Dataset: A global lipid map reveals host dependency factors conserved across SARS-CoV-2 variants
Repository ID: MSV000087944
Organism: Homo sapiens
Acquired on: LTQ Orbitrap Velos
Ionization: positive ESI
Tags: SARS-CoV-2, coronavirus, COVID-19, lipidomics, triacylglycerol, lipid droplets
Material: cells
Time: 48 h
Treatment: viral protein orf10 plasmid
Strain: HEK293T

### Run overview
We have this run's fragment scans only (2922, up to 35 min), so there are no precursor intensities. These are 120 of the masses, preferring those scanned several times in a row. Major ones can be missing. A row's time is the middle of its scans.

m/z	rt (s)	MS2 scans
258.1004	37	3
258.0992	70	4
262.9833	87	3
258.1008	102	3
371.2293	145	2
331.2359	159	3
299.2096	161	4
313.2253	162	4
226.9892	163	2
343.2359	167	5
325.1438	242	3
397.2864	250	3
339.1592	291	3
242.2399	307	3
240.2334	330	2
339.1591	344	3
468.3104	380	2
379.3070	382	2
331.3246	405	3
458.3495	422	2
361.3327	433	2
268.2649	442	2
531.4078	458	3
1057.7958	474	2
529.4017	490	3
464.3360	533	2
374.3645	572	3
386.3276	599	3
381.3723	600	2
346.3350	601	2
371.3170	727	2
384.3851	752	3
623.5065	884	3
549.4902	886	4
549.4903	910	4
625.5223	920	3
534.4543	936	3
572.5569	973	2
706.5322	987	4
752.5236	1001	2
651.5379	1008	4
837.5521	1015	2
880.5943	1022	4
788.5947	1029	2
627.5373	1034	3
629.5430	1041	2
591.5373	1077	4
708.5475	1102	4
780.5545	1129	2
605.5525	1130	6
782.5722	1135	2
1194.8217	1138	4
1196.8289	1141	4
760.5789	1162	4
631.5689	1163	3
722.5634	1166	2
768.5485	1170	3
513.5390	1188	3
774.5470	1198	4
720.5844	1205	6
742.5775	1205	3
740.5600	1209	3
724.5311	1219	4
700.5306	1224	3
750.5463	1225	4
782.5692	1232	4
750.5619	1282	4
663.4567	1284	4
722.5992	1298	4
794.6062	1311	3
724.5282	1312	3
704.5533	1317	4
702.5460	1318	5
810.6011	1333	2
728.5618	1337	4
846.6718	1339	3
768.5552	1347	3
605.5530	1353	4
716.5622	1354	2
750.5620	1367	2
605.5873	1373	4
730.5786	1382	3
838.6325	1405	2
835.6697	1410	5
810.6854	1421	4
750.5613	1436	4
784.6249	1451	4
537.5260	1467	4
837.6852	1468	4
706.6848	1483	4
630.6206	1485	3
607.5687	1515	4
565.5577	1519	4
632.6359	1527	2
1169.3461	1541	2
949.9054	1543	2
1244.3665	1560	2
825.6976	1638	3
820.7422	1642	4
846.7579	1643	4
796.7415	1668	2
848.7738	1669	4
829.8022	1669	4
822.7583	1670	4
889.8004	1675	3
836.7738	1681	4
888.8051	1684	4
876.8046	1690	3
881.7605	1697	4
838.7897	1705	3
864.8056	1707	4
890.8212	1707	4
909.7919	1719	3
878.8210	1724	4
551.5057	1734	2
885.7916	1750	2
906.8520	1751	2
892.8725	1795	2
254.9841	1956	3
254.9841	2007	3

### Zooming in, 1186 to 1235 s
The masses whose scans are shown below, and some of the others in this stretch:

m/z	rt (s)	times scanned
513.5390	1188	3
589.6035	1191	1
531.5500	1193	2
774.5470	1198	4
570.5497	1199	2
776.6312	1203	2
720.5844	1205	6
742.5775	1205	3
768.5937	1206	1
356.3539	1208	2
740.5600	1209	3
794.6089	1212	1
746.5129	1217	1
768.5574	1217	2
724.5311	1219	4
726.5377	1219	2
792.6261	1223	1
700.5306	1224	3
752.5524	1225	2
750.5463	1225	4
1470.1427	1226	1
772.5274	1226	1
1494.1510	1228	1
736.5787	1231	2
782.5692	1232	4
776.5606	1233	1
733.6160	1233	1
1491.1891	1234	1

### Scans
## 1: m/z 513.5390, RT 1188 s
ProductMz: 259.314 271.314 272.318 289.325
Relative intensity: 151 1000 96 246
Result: Likely inorganic or metal-containing ion. A better scan would help confirm this.

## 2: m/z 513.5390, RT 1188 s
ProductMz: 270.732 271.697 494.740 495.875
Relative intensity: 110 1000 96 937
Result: Likely inorganic or metal-containing ion.

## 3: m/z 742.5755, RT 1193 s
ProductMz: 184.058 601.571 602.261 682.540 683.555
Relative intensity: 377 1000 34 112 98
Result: Tentative composition C42H81NO7P+.
Assigned peaks: 601.571 = C37H78O3P+

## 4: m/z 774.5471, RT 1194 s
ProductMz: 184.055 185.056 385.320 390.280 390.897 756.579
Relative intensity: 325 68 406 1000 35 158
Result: Tentative composition C45H77NO7P+.
Assigned peaks: 390.280 = C27H36NO+

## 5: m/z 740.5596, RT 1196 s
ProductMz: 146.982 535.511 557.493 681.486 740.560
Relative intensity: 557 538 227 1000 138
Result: A weak lead: PC O-32:1, C40H80NO7P, [M+Na]+.
Assigned peaks: 146.982 = C2H5NaO4P+ | 535.511 = C35H67O3+ | 557.493 = C35H66NaO3+ | 681.486 = C37H71NaO7P+ loss of C3H9N | 740.560 = C40H80NNaO7P+ precursor

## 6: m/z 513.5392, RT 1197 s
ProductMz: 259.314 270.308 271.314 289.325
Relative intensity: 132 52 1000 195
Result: Likely inorganic or metal-containing ion. A better scan would help confirm this.

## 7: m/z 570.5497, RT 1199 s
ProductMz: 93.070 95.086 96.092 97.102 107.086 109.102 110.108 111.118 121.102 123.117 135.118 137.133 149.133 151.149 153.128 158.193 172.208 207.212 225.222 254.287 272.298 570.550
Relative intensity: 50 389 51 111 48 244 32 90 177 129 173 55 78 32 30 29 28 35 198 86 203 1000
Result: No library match. Formula: undetermined. Small ions: 153.128 C10H17O+, 151.149 C11H19+, 149.133 C11H17+, 137.133 C10H17+, 135.118 C10H15+, 123.117 C9H15+, 121.102 C9H13+, 111.118 C8H15+, 109.102 C8H13+, 107.086 C8H11+, 97.102 C7H13+, 95.086 C7H11+, 93.070 C7H9+.

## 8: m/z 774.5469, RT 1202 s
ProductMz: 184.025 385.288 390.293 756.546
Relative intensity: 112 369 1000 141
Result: Tentative composition C45H77NO7P+. A better scan would help confirm this.
Assigned peaks: 385.288 = C22H42O3P+

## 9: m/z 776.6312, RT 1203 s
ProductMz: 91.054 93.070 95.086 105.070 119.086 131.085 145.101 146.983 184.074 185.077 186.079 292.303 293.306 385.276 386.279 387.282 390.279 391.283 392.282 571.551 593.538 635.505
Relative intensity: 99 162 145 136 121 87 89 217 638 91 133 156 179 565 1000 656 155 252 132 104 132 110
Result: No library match. Formula: undetermined. Small ions: 119.086 C9H11+, 105.070 C8H9+, 95.086 C7H11+, 93.070 C7H9+, 91.054 C7H7+.

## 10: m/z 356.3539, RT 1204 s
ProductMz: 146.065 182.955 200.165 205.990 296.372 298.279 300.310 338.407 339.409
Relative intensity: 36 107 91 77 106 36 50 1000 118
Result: Tentative composition C22H46NO2+. Some main peaks are unassigned, so the spectrum may be mixed.

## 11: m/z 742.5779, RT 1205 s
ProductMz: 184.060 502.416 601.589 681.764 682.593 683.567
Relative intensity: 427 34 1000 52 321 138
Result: Tentative composition C42H81NO7P+. A better scan would help confirm this.

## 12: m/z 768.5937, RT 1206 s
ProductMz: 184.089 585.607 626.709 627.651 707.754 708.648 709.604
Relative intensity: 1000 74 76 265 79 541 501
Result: Probably PC 36:2, C44H84NO8P, as [M+H-H2O]+.

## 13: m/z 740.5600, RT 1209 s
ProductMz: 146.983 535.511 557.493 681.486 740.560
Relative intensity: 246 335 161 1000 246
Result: A weak lead: PC O-32:1, C40H80NO7P, [M+Na]+.
Assigned peaks: 146.983 = C2H5NaO4P+ | 535.511 = C35H67O3+ | 557.493 = C35H66NaO3+ | 681.486 = C37H71NaO7P+ loss of C3H9N | 740.560 = C40H80NNaO7P+ precursor

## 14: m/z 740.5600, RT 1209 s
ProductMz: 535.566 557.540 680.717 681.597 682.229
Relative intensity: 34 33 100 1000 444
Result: Tentative composition C40H80NNaO7P+. A better scan would help confirm this. Some main peaks are unassigned, so the spectrum may be mixed.

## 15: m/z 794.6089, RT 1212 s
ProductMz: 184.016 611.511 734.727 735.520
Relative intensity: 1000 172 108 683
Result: A weak lead: PC 38:3, C46H86NO8P, [M+H-H2O]+.
Assigned peaks: 184.016 = C7H7NO3P+ | 611.511 = C43H65NO+•

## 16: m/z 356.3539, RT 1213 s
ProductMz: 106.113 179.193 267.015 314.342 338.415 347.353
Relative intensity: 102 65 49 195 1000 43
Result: The ion is C22H46NO2+. Some main peaks are unassigned, so the spectrum may be mixed.

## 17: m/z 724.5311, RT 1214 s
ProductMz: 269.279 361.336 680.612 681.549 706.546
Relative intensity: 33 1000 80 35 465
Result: A weak lead: PE 36:3, C41H76NO8P, [M+H-H2O]+.
Assigned peaks: 361.336 = C24H43NO+•

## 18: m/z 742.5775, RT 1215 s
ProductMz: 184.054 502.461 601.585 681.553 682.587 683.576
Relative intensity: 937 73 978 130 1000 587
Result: Tentative composition C42H81NO7P+. A better scan would help confirm this.

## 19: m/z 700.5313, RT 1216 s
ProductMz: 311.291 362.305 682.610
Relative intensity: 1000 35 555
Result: Tentative composition C39H75NO7P+. Some main peaks are unassigned, so the spectrum may be mixed.

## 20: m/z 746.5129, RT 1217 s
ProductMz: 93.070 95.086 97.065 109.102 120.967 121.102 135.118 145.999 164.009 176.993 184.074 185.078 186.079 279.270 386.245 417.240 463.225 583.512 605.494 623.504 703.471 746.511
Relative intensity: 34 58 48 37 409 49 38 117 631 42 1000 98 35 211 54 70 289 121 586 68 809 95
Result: Tentative composition C41H74NNaO7P+. A better scan would help confirm this.
Assigned peaks: 95.086 = C7H11+ | 97.065 = C6H9O+ | 121.102 = C9H13+ | 145.999 = C2H6NNaO3P+ | 164.009 = C2H8NNaO4P+ | 176.993 = C3H7NaO5P+ | 279.270 = C19H35O+ | 386.245 = C18H38NNaO4P+ | 417.240 = C19H39NaO6P+ | 463.225 = C23H37NaO6P+ | 583.512 = C39H67O3+ | 703.471 = C39H69NaO7P+ loss of C2H5N | 746.511 = C41H74NNaO7P+ precursor

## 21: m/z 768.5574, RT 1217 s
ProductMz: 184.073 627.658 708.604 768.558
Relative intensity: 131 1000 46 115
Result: Tentative composition C43H79NO8P+. Some main peaks are unassigned, so the spectrum may be mixed.

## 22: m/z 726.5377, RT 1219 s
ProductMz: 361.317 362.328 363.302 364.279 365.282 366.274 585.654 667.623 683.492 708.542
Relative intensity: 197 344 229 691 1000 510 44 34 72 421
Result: Tentative composition C41H75NO7P+. The selected precursor is its M+2 isotope peak.

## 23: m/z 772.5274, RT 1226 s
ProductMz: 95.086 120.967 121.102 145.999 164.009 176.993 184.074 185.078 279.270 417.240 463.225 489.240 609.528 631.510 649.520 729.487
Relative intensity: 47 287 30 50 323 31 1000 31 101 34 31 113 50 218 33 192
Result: Tentative composition C43H76NNaO7P+.
Assigned peaks: 95.086 = C7H11+ | 145.999 = C2H6NNaO3P+ | 164.009 = C2H8NNaO4P+ | 279.270 = C19H35O+ | 489.240 = C25H39NaO6P+ | 609.528 = C41H69O3+ | 729.487 = C41H71NaO7P+ loss of C2H5N

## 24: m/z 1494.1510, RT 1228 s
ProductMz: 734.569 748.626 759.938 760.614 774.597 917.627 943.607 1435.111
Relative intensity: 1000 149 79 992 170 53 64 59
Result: Tentative composition C80H164N2NaO16P2+. Another ion of the same compound would help confirm this. Some main peaks are unassigned, so the spectrum may be mixed.

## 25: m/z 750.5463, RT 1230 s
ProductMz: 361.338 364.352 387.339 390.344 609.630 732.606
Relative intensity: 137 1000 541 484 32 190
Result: Tentative composition C43H77NO7P+. A better scan would help confirm this. Some main peaks are unassigned, so the spectrum may be mixed.

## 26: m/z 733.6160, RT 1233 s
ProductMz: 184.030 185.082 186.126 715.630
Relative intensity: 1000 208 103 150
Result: Tentative composition C41H84N2O6P+. The selected precursor is its M+2 isotope peak.

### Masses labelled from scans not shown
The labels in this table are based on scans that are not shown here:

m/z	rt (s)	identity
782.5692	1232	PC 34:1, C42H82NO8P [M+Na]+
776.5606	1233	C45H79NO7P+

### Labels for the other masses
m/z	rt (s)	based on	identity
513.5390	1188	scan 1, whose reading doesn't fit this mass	no label
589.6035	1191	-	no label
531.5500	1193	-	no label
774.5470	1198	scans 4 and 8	tentatively C45H77NO7P+
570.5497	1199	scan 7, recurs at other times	no label (perhaps background, or a peak's tail)
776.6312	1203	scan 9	no label
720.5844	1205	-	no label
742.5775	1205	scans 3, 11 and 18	tentatively C42H81NO7P+
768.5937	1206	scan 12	likely PC 36:2, C44H84NO8P [M+H-H2O]+
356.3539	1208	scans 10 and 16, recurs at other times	tentatively C22H46NO2+ (the spectrum may be mixed) (perhaps background, or a peak's tail)
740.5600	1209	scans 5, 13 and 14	tentatively PC O-32:1, C40H80NO7P [M+Na]+
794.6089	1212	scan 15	tentatively PC 38:3, C46H86NO8P [M+H-H2O]+
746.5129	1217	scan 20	tentatively C41H74NNaO7P+
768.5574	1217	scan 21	tentatively C43H79NO8P+ (the spectrum may be mixed)
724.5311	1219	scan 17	tentatively PE 36:3, C41H76NO8P [M+H-H2O]+
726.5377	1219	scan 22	perhaps an isotope peak of C41H75NO7P+
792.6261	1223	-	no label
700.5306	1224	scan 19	tentatively C39H75NO7P+ (the spectrum may be mixed)
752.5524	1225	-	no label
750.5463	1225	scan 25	tentatively C43H77NO7P+ (the spectrum may be mixed)
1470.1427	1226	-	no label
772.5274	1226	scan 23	tentatively C43H76NNaO7P+
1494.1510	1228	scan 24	tentatively C80H164N2NaO16P2+ (the spectrum may be mixed)
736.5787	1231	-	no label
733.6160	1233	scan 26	perhaps an isotope peak of C41H84N2O6P+
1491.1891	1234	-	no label